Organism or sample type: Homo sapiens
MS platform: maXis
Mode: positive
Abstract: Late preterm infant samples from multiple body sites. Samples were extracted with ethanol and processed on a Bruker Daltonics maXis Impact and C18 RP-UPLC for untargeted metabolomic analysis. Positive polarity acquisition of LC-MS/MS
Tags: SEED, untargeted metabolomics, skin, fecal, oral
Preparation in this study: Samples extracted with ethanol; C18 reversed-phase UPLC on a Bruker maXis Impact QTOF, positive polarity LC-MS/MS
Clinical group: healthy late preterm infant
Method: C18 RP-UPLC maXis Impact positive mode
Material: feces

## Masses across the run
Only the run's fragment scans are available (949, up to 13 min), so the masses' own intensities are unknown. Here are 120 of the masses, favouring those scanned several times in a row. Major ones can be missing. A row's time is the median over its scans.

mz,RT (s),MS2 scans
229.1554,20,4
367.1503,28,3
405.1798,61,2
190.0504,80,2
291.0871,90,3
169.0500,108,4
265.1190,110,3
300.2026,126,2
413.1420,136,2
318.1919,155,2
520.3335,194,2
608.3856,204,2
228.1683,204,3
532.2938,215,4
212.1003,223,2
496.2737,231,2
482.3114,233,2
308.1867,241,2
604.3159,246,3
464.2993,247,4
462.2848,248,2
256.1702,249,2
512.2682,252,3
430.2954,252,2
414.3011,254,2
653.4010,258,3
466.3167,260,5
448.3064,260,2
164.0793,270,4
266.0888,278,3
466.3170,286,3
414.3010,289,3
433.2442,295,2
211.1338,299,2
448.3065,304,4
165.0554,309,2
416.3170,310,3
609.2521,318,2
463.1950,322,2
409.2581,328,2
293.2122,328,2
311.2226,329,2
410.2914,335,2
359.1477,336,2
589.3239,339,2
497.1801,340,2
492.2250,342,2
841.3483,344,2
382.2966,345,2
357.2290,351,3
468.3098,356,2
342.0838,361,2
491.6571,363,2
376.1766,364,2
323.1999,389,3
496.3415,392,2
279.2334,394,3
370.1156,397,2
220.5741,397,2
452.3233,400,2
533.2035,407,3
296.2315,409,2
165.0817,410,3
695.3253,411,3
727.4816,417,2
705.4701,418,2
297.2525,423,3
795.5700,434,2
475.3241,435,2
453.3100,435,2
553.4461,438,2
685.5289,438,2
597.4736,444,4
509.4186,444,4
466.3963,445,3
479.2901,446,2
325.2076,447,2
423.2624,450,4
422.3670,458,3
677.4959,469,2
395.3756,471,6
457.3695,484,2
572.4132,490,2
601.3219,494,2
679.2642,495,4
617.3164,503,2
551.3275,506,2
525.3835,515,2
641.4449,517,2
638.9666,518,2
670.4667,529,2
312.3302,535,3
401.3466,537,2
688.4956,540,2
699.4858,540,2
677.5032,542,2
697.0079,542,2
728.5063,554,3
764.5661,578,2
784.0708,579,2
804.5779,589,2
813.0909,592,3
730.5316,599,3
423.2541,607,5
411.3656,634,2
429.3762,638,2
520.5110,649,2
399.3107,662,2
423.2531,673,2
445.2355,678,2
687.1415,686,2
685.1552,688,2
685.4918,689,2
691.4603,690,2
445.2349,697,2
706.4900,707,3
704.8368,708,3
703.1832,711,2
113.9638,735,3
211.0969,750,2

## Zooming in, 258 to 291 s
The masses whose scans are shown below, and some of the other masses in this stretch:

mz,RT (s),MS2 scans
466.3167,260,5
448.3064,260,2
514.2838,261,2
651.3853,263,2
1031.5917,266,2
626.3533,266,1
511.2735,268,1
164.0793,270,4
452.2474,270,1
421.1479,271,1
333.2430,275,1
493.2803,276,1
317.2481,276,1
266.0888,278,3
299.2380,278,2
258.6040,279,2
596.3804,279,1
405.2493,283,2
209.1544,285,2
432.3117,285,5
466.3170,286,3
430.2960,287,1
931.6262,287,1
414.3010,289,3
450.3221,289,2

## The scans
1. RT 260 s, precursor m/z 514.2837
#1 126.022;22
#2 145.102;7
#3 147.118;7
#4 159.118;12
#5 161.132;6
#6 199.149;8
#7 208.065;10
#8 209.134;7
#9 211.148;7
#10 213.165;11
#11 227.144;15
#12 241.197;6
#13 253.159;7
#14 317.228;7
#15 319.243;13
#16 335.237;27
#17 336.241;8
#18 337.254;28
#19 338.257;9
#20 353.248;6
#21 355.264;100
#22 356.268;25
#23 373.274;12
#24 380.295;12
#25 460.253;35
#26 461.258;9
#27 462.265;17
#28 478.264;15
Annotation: C26H44NO7S+; most likely C26H43NO7S as [M+H]+. No structure assigned. Likely class: Steroids and steroid derivatives.
Ranked candidates for C26H43NO7S [M+H]+: 7-oxo-taurodeoxycholate, CC(CCC(=O)NCCS(=O)(=O)O)C1CCC2C3C(=O)CC4CC(O)CCC4(C)C3CC(O)C12C, p=0.09; CC(CCC(=O)NCCS(=O)(=O)O)C1CCC23C4C(CC(O)C12C)C1(C)CCC(O)CC1CC43O, p=0.03; not listed, p=0.88
Assigned peaks: m/z 478.264 C26H40NO5S+ (2 H2O lost); m/z 460.253 C26H38NO4S+ (3 H2O lost); m/z 380.295 C23H40O4+•; m/z 373.274 C24H37O3+ (C2H7NO4S lost); m/z 355.264 C24H35O2+; m/z 353.248 C24H33O2+; m/z 337.254 C24H33O+; m/z 335.237 C24H31O+; m/z 319.243 C24H31+; m/z 317.228 C24H29+; m/z 253.159 C18H21O+; m/z 241.197 C18H25+; m/z 227.144 C16H19O+; m/z 213.165 C16H21+; m/z 211.148 C16H19+; m/z 209.134 C16H17+; m/z 208.065 C7H14NO4S+; m/z 199.149 C15H19+; m/z 161.132 C12H17+; m/z 159.118 C12H15+; m/z 147.118 C11H15+; m/z 145.102 C11H13+; m/z 126.022 C2H8NO3S+

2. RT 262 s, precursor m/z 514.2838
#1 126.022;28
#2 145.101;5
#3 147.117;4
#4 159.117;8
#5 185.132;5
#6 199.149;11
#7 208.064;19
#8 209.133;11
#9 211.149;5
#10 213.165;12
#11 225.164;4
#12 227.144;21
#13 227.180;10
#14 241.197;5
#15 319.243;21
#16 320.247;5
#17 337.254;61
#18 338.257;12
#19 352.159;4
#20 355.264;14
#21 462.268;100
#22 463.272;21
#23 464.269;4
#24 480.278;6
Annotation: The ion is C26H44NO7S+. Likely class: Steroids and steroid derivatives.
Assigned peaks: m/z 464.269 C22H42NO7S+ (C4H2 lost); m/z 355.264 C24H35O2+; m/z 352.159 C18H26NO4S+ (C8H18O3 lost); m/z 337.254 C24H33O+; m/z 319.243 C24H31+; m/z 241.197 C18H25+; m/z 227.180 C17H23+; m/z 227.144 C16H19O+; m/z 225.164 C17H21+; m/z 213.165 C16H21+; m/z 211.149 C16H19+; m/z 209.133 C16H17+; m/z 208.064 C7H14NO4S+; m/z 199.149 C15H19+; m/z 185.132 C14H17+; m/z 159.117 C12H15+; m/z 147.117 C11H15+; m/z 145.101 C11H13+; m/z 126.022 C2H8NO3S+

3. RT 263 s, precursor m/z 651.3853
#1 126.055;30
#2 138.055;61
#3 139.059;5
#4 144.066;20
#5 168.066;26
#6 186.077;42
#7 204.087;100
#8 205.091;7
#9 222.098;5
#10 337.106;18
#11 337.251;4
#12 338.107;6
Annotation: The ion is C34H55N2O10+. Likely class: Steroids and steroid derivatives.
Assigned peaks: m/z 337.251 C19H33N2O3+; m/z 222.098 C8H16NO6+; m/z 204.087 C8H14NO5+; m/z 186.077 C8H12NO4+; m/z 168.066 C8H10NO3+; m/z 144.066 C6H10NO3+; m/z 138.055 C7H8NO2+; m/z 126.055 C6H8NO2+

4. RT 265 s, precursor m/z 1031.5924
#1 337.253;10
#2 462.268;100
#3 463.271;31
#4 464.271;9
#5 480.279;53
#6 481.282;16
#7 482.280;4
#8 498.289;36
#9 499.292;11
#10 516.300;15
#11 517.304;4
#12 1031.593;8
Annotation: The ion is C52H91N2O14S2+. Likely class: Steroids and steroid derivatives.

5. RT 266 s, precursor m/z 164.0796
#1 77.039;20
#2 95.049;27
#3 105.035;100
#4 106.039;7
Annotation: The ion is C10H11O2+. What was isolated is the M+1 isotope of that ion.

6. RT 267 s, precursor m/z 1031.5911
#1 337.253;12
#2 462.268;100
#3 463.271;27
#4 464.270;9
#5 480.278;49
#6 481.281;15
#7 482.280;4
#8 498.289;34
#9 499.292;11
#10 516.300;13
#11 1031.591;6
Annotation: The ion is C52H91N2O14S2+. Likely class: Steroids and steroid derivatives.

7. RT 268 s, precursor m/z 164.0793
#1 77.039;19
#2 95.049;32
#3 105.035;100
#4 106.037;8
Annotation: The ion is C10H11O2+. What was isolated is the M+1 isotope of that ion.

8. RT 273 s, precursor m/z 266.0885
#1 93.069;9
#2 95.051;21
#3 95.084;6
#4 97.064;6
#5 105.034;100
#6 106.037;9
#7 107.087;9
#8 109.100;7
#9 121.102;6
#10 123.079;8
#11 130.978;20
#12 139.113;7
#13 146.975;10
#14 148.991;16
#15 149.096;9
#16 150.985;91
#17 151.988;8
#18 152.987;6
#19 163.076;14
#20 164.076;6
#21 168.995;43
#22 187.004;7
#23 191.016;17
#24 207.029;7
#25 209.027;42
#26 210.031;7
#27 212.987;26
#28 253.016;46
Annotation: Small ions: 93.069 C7H9+. Formula: undetermined. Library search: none.

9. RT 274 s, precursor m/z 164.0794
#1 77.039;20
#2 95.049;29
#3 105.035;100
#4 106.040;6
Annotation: Tentative composition C10H11O2+. What was isolated is the M+1 isotope of that ion.

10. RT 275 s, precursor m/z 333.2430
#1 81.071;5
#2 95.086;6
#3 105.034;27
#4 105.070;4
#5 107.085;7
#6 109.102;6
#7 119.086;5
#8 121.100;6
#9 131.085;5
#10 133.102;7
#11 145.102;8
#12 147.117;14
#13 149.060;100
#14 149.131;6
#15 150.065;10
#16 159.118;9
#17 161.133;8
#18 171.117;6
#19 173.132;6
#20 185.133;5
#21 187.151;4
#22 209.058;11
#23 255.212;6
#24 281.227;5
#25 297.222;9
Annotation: Tentative composition C21H33O3+.
Ranked candidates for C21H32O3 [M+H]+: 17alpha-hydroxypregnenolone, CC(=O)C1(O)CCC2C3CC=C4CC(O)CCC4(C)C3CCC21C, p=0.06; Alfaxalone, CC(=O)C1CCC2C3CCC4CC(O)CCC4(C)C3C(=O)CC12C, p=0.04; not listed, p=0.90
Assigned peaks: m/z 297.222 C21H29O+ (2 H2O lost); m/z 255.212 C19H27+ (C2H6O3 lost); m/z 185.133 C14H17+ (C7H16O3 lost); m/z 173.132 C13H17+ (C8H16O3 lost); m/z 171.117 C13H15+ (C8H18O3 lost); m/z 161.133 C12H17+ (C9H16O3 lost); m/z 159.118 C12H15+ (C9H18O3 lost); m/z 149.060 C9H9O2+ (C12H24O lost); m/z 147.117 C11H15+ (C10H18O3 lost); m/z 145.102 C11H13+ (C10H20O3 lost); m/z 133.102 C10H13+; m/z 131.085 C10H11+; m/z 119.086 C9H11+; m/z 109.102 C8H13+; m/z 107.085 C8H11+; m/z 105.070 C8H9+; m/z 105.034 C7H5O+; m/z 95.086 C7H11+; m/z 81.071 C6H9+

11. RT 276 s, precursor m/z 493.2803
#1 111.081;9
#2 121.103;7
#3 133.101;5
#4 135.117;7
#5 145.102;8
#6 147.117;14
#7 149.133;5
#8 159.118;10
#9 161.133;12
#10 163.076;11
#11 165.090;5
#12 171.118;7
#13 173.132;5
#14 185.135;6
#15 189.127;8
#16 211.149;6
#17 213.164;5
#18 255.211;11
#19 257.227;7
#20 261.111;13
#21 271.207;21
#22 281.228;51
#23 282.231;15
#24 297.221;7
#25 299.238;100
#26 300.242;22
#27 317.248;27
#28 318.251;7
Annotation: Tentative composition C27H41O8+. Likely class: Steroids and steroid derivatives.
Ranked candidates: CC(=O)C1CCC2C3CC=C4CC(OC5OC(C(=O)O)C(O)C(O)C5O)CCC4(C)C3CCC12C as [M+H]+ (in silico), p=0.09; 17alpha-hydroxypregnanolone glucuronide, CC(=O)C1(O)CCC2C3CCC4CC(OC5OC(C(=O)O)C(O)C(O)C5O)CCC4(C)C3CCC21C as [M+H-H2O]+, p=0.03; not listed, p=0.88
Assigned peaks: m/z 317.248 C21H33O2+ (C6H8O6 lost); m/z 299.238 C21H31O+ (C6H10O7 lost); m/z 297.221 C21H29O+ (C6H12O7 lost); m/z 281.228 C21H29+; m/z 271.207 C19H27O+; m/z 261.111 C15H17O4+; m/z 257.227 C19H29+; m/z 255.211 C19H27+; m/z 213.164 C16H21+; m/z 211.149 C16H19+; m/z 189.127 C13H17O+; m/z 173.132 C13H17+; m/z 171.118 C13H15+; m/z 163.076 C10H11O2+; m/z 161.133 C12H17+; m/z 159.118 C12H15+; m/z 149.133 C11H17+; m/z 147.117 C11H15+; m/z 145.102 C11H13+; m/z 135.117 C10H15+; m/z 133.101 C10H13+; m/z 121.103 C9H13+; m/z 111.081 C7H11O+

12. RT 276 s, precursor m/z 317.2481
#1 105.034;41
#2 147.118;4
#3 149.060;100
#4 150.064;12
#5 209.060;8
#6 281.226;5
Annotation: The ion is C21H33O2+.
Assigned peaks: m/z 281.226 C21H29+ (2 H2O lost); m/z 149.060 C9H9O2+ (C12H24 lost); m/z 147.118 C11H15+ (C10H18O2 lost); m/z 105.034 C7H5O+

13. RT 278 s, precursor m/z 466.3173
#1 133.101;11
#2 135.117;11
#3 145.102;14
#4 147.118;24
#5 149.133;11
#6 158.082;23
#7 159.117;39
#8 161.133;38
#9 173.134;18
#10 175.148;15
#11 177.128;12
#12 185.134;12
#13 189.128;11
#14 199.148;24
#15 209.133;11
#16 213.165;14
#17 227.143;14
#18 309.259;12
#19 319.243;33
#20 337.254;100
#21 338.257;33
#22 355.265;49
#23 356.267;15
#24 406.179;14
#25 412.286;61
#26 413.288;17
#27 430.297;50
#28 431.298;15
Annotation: Neutral formula C26H43NO6 ([M+H]+); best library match glycohyocholic acid, SMILES C1CC2(C)C(C(C)CCC(=O)NCC(=O)O)CCC2C2C(O)C(O)C3CC(O)CCC3(C)C12. Belongs to Lipids and lipid-like molecules > Steroids and steroid derivatives.
Assigned peaks: m/z 430.297 C26H40NO4+ (2 H2O lost); m/z 412.286 C26H38NO3+ (3 H2O lost); m/z 355.265 C24H35O2+; m/z 337.254 C24H33O+; m/z 319.243 C24H31+; m/z 309.259 C23H33+; m/z 227.143 C16H19O+; m/z 213.165 C16H21+; m/z 209.133 C16H17+; m/z 199.148 C15H19+; m/z 189.128 C13H17O+; m/z 185.134 C14H17+; m/z 177.128 C12H17O+; m/z 175.148 C13H19+; m/z 173.134 C13H17+; m/z 161.133 C12H17+; m/z 159.117 C12H15+; m/z 158.082 C7H12NO3+ (piece *C(C)CCC(=O)NCC(=O)O); m/z 149.133 C11H17+; m/z 147.118 C11H15+; m/z 145.102 C11H13+; m/z 135.117 C10H15+; m/z 133.101 C10H13+

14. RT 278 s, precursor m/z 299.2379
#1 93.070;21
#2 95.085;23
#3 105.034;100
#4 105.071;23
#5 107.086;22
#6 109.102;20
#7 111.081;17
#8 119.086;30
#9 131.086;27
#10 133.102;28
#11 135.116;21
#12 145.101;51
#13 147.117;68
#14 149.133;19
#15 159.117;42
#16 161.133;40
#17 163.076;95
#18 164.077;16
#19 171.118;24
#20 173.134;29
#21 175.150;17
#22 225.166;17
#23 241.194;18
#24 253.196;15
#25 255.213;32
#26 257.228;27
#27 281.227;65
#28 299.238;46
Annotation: The ion is C21H31O+. Likely class: Steroids and steroid derivatives.
Ranked candidates: 5beta-pregnan-3,20-dione, CC(=O)C1CCC2C3CCC4CC(=O)CCC4(C)C3CCC12C as [M+H-H2O]+, p=0.39; CC(=O)C1(O)CCC2C3CCC4CC(O)CCC4(C)C3CCC21C as [M+H-2H2O]+, p=0.05; CC(=O)C1(O)CCC2C3CCC4CC=CCC4(C)C3CCC21C as [M+H-H2O]+ (in silico), p=0.04; not listed, p=0.52
Assigned peaks: m/z 299.238 C21H31O+ (precursor); m/z 281.227 C21H29+ (H2O lost); m/z 257.228 C19H29+ (C2H2O lost); m/z 253.196 C19H25+ (C2H6O lost); m/z 241.194 C18H25+ (C3H6O lost); m/z 225.166 C17H21+ (C4H10O lost); m/z 171.118 C13H15+ (C8H16O lost); m/z 161.133 C12H17+ (C9H14O lost); m/z 159.117 C12H15+ (C9H16O lost); m/z 149.133 C11H17+ (C10H14O lost); m/z 147.117 C11H15+ (C10H16O lost); m/z 145.101 C11H13+ (C10H18O lost); m/z 133.102 C10H13+ (C11H18O lost); m/z 131.086 C10H11+ (C11H20O lost); m/z 119.086 C9H11+ (C12H20O lost); m/z 111.081 C7H11O+ (C14H20 lost); m/z 109.102 C8H13+ (C13H18O lost); m/z 107.086 C8H11+ (C13H20O lost); m/z 105.071 C8H9+ (C13H22O lost); m/z 105.034 C7H5O+ (C14H26 lost); m/z 95.085 C7H11+; m/z 93.070 C7H9+

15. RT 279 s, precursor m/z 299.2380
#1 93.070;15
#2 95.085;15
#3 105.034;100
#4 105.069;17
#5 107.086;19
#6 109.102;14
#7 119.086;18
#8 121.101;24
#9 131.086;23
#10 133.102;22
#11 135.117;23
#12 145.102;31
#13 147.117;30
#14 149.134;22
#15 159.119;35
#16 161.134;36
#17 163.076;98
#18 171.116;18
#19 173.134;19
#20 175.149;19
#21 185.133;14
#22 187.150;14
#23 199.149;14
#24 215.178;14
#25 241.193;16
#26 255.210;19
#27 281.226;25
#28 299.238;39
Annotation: The ion is C21H31O+. Likely class: Steroids and steroid derivatives.
Ranked candidates: 5beta-pregnan-3,20-dione, CC(=O)C1CCC2C3CCC4CC(=O)CCC4(C)C3CCC12C as [M+H-H2O]+, p=0.39; CC(=O)C1(O)CCC2C3CCC4CC(O)CCC4(C)C3CCC21C as [M+H-2H2O]+, p=0.05; CC(=O)C1(O)CCC2C3CCC4CC=CCC4(C)C3CCC21C as [M+H-H2O]+ (in silico), p=0.04; not listed, p=0.52
Assigned peaks: m/z 299.238 C21H31O+ (precursor); m/z 281.226 C21H29+ (H2O lost); m/z 199.149 C15H19+ (C6H12O lost); m/z 187.150 C14H19+ (C7H12O lost); m/z 185.133 C14H17+ (C7H14O lost); m/z 175.149 C13H19+ (C8H12O lost); m/z 173.134 C13H17+ (C8H14O lost); m/z 149.134 C11H17+ (C10H14O lost); m/z 147.117 C11H15+ (C10H16O lost); m/z 145.102 C11H13+ (C10H18O lost); m/z 135.117 C10H15+ (C11H16O lost); m/z 133.102 C10H13+ (C11H18O lost); m/z 131.086 C10H11+ (C11H20O lost); m/z 121.101 C9H13+ (C12H18O lost); m/z 119.086 C9H11+ (C12H20O lost); m/z 109.102 C8H13+ (C13H18O lost); m/z 107.086 C8H11+ (C13H20O lost); m/z 105.069 C8H9+ (C13H22O lost); m/z 105.034 C7H5O+ (C14H26 lost); m/z 95.085 C7H11+; m/z 93.070 C7H9+

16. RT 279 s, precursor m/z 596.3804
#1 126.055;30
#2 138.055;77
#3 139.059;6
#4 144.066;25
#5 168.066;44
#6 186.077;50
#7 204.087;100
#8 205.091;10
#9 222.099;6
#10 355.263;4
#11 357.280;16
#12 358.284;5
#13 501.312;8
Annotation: Tentatively CC(=O)NC1C(OC2CC3C4CCC(C(C)CCC(=O)O)C4(C)CCC3C3(C)CCC(O)CC23)OC(CO)C(O)C1O or a related isomer (C32H53NO9, [M+H]+). Likely class: Steroids and steroid derivatives.
Ranked candidates for C32H53NO9 [M+H]+: CC(=O)NC1C(OC2CC3C4CCC(C(C)CCC(=O)O)C4(C)CCC3C3(C)CCC(O)CC23)OC(CO)C(O)C1O, p=0.11; CC(=O)NC1C(OC2CCC3(C)C(C2)CC(O)C2C3CCC3(C)C(C(C)CCC(=O)O)CCC23)OC(CO)C(O)C1O, p=0.08; CC(=O)NC1C(OC2CC3CC(O)CCC3(C)C3CCC4(C)C(C(C)CCC(=O)O)CCC4C23)OC(CO)C(O)C1O, p=0.05; CC(=O)NC1C(OC2CCC3(C)C(CCC4C3CC(O)C3(C)C(C(C)CCC(=O)O)CCC43)C2)OC(CO)C(O)C1O, p=0.05; CC(=O)NC1C(OC2CCC3(C)C(C2)C(O)CC2C4CCC(C(C)CCC(=O)O)C4(C)CCC23)OC(CO)C(O)C1O, p=0.04; not listed, p=0.67
Assigned peaks: m/z 357.280 C24H37O2+; m/z 355.263 C24H35O2+; m/z 222.099 C8H16NO6+; m/z 204.087 C8H14NO5+; m/z 186.077 C8H12NO4+; m/z 168.066 C8H10NO3+; m/z 144.066 C6H10NO3+; m/z 138.055 C7H8NO2+; m/z 126.055 C6H8NO2+

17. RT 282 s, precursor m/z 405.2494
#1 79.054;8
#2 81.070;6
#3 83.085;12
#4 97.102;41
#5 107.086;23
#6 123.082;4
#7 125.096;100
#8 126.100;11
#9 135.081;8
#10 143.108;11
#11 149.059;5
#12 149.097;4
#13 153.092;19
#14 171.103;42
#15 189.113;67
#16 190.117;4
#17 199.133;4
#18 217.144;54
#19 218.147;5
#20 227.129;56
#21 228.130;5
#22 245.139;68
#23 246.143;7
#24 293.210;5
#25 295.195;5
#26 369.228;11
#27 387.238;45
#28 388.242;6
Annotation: Tentative composition C20H37O8+.
Assigned peaks: m/z 387.238 C20H35O7+ (H2O lost); m/z 369.228 C20H33O6+ (2 H2O lost); m/z 245.139 C12H21O5+ (C8H16O3 lost); m/z 227.129 C12H19O4+ (C8H18O4 lost); m/z 217.144 C11H21O4+ (C9H16O4 lost); m/z 199.133 C11H19O3+; m/z 189.113 C9H17O4+; m/z 171.103 C9H15O3+; m/z 153.092 C9H13O2+; m/z 149.097 C10H13O+; m/z 149.059 C9H9O2+; m/z 143.108 C8H15O2+; m/z 135.081 C9H11O+; m/z 125.096 C8H13O+; m/z 107.086 C8H11+; m/z 97.102 C7H13+; m/z 83.085 C6H11+; m/z 81.070 C6H9+; m/z 79.054 C6H7+

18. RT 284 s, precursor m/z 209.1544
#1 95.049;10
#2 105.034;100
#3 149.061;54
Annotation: The ion is C13H21O2+.
Assigned peaks: m/z 105.034 C7H5O+; m/z 95.049 C6H7O+ (C7H14O lost)

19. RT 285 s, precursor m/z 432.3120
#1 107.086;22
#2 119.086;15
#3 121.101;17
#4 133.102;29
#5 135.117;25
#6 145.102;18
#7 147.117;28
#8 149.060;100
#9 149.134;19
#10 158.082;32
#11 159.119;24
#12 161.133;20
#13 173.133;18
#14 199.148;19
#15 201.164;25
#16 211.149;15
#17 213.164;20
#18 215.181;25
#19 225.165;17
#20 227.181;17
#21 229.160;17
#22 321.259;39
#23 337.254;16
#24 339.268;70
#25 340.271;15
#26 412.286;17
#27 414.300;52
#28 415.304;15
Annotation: The ion is C26H42NO4+. Likely class: Steroids and steroid derivatives.
Assigned peaks: m/z 414.300 C26H40NO3+ (H2O lost); m/z 339.268 C24H35O+ (C2H7NO3 lost); m/z 337.254 C24H33O+; m/z 321.259 C24H33+; m/z 229.160 C16H21O+; m/z 227.181 C17H23+; m/z 225.165 C17H21+; m/z 215.181 C16H23+; m/z 213.164 C16H21+; m/z 211.149 C16H19+; m/z 201.164 C15H21+; m/z 199.148 C15H19+; m/z 173.133 C13H17+; m/z 161.133 C12H17+; m/z 158.082 C7H12NO3+; m/z 149.134 C11H17+; m/z 149.060 C9H9O2+; m/z 147.117 C11H15+; m/z 145.102 C11H13+; m/z 135.117 C10H15+; m/z 133.102 C10H13+; m/z 121.101 C9H13+; m/z 119.086 C9H11+; m/z 107.086 C8H11+

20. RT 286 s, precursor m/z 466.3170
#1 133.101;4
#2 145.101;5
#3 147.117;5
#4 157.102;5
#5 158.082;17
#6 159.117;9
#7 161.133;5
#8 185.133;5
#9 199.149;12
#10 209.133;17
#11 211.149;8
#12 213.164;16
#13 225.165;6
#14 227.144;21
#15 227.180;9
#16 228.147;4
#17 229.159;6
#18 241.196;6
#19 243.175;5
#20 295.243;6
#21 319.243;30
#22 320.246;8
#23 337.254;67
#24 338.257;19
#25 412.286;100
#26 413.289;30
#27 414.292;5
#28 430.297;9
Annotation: Tentative: glycocholic acid (C26H43NO6, [M+H]+), CC(CCC(=O)NCC(=O)O)C1CCC2C3C(O)CC4CC(O)CCC4(C)C3CC(O)C12C, or a close isomer. Ambiguous: glycohyocholic acid (CC(CCC(=O)NCC(=O)O)C1CCC2C3C(O)C(O)C4CC(O)CCC4(C)C3CCC12C) fits too. Compound class: Lipids and lipid-like molecules > Steroids and steroid derivatives.
Assigned peaks: m/z 412.286 C26H38NO3+ (3 H2O lost); m/z 337.254 C24H33O+; m/z 319.243 C24H31+; m/z 243.175 C17H23O+; m/z 241.196 C18H25+; m/z 229.159 C16H21O+; m/z 227.180 C17H23+; m/z 227.144 C16H19O+; m/z 225.165 C17H21+; m/z 213.164 C16H21+; m/z 211.149 C16H19+; m/z 209.133 C16H17+; m/z 199.149 C15H19+; m/z 185.133 C14H17+; m/z 161.133 C12H17+; m/z 159.117 C12H15+; m/z 158.082 C7H12NO3+; m/z 157.102 C12H13+; m/z 147.117 C11H15+; m/z 145.101 C11H13+; m/z 133.101 C10H13+

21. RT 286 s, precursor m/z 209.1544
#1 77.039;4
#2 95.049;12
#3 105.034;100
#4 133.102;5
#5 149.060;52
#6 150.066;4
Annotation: The ion is C13H21O2+.
Assigned peaks: m/z 133.102 C10H13+ (C3H8O2 lost); m/z 105.034 C7H5O+; m/z 95.049 C6H7O+ (C7H14O lost); m/z 77.039 C6H5+ (C7H16O2 lost)

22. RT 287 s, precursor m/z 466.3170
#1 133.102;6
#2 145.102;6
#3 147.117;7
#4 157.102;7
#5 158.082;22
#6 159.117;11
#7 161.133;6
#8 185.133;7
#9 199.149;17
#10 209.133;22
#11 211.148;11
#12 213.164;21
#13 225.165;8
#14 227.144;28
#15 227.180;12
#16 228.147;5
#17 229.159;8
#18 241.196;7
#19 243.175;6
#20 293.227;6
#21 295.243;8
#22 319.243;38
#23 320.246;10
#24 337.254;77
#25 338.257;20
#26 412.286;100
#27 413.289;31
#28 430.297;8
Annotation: [M+H]+ of glycocholic acid (C26H43NO6); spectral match. CC(CCC(=O)NCC(=O)O)C1CCC2C3C(O)CC4CC(O)CCC4(C)C3CC(O)C12C The spectrum does not separate it from glycohyocholic acid (CC(CCC(=O)NCC(=O)O)C1CCC2C3C(O)C(O)C4CC(O)CCC4(C)C3CCC12C). Class: Lipids and lipid-like molecules / Steroids and steroid derivatives.
Assigned peaks: m/z 430.297 C26H40NO4+ (2 H2O lost); m/z 412.286 C26H38NO3+ (3 H2O lost); m/z 337.254 C24H33O+; m/z 319.243 C24H31+; m/z 243.175 C17H23O+; m/z 241.196 C18H25+; m/z 229.159 C16H21O+; m/z 227.144 C16H19O+; m/z 225.165 C17H21+; m/z 213.164 C16H21+; m/z 211.148 C16H19+; m/z 209.133 C16H17+; m/z 199.149 C15H19+; m/z 185.133 C14H17+; m/z 161.133 C12H17+; m/z 159.117 C12H15+; m/z 158.082 C7H12NO3+; m/z 157.102 C12H13+; m/z 147.117 C11H15+; m/z 145.102 C11H13+; m/z 133.102 C10H13+

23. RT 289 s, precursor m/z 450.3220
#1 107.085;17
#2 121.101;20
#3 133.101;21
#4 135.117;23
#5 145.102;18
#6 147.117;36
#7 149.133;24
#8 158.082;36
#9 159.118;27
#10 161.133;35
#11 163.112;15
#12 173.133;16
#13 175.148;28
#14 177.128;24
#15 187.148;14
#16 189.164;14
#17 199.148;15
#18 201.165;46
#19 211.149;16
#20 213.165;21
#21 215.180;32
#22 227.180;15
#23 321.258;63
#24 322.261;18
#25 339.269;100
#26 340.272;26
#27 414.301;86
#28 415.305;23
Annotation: [M+H]+, C26H43NO5, CC(CCC(=O)NCC(=O)O)C1CCC2C3C(O)CC4CC(O)CCC4(C)C3CCC12C, Glycoursodeoxycholic acid [level 2] The isomer glycodeoxycholic acid (CC(CCC(=O)NCC(=O)O)C1CCC2C3CCC4CC(O)CCC4(C)C3CC(O)C12C) fits about as well. Compound class: Steroids and steroid derivatives.
Assigned peaks: m/z 414.301 C26H40NO3+ (2 H2O lost); m/z 339.269 C24H35O+; m/z 321.258 C24H33+; m/z 227.180 C17H23+; m/z 215.180 C16H23+; m/z 213.165 C16H21+; m/z 211.149 C16H19+; m/z 201.165 C15H21+; m/z 199.148 C15H19+; m/z 189.164 C14H21+; m/z 187.148 C14H19+; m/z 177.128 C12H17O+; m/z 175.148 C13H19+; m/z 173.133 C13H17+; m/z 163.112 C11H15O+; m/z 161.133 C12H17+; m/z 159.118 C12H15+; m/z 158.082 C7H12NO3+; m/z 149.133 C11H17+; m/z 147.117 C11H15+; m/z 145.102 C11H13+; m/z 135.117 C10H15+; m/z 133.101 C10H13+; m/z 121.101 C9H13+; m/z 107.085 C8H11+

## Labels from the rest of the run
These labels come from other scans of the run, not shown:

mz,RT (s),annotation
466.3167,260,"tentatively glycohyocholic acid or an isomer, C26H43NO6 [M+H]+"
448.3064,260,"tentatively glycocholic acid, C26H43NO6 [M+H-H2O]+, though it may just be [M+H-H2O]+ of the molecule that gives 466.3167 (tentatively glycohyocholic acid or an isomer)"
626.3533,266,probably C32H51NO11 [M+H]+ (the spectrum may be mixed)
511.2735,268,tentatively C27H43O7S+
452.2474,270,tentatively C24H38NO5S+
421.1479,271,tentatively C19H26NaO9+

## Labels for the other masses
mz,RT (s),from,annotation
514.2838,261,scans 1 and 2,probably C26H43NO7S [M+H]+
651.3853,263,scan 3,C34H55N2O10+
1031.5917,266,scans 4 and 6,C52H91N2O14S2+
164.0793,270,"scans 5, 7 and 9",perhaps an isotope peak of C10H11O2+
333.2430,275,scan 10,tentatively C21H33O3+
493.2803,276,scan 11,tentatively C27H41O8+
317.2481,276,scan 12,C21H33O2+
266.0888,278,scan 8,no label
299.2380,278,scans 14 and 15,C21H31O+
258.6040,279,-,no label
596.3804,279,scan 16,"tentatively CC(=O)NC1C(OC2CC3C4CCC(C(C)CCC(=O)O)C4(C)CCC3C3(C)CCC(O)CC23)OC(CO)C(O)C1O or an isomer, C32H53NO9 [M+H]+"
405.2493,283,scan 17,tentatively C20H37O8+
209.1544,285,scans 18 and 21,C13H21O2+
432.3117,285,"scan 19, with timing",probably [M+H-H2O]+ of the molecule that gives 450.3221 (putatively Glycoursodeoxycholic acid or an isomer)
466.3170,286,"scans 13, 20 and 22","putatively glycohyocholic acid, C26H43NO6 [M+H]+"
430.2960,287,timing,probably [M+H-2H2O]+ of the molecule that gives 466.3170 (putatively glycohyocholic acid)
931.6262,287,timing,probably [2M+H]+ of the molecule that gives 466.3170 (putatively glycohyocholic acid)
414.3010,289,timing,probably [M+H-2H2O]+ of the molecule that gives 450.3221 (putatively Glycoursodeoxycholic acid or an isomer)
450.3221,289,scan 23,"putatively Glycoursodeoxycholic acid or an isomer, C26H43NO5 [M+H]+"

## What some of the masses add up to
- At 286 s, 3 masses probably come from one molecule, putatively glycohyocholic acid (C26H43NO6): 466.3170 [M+H]+, 430.2960 [M+H-2H2O]+ and 931.6262 [2M+H]+.
- At 289 s, 3 masses probably come from one molecule, putatively Glycoursodeoxycholic acid or an isomer (C26H43NO5): 450.3221 [M+H]+, 432.3117 [M+H-H2O]+ and 414.3010 [M+H-2H2O]+.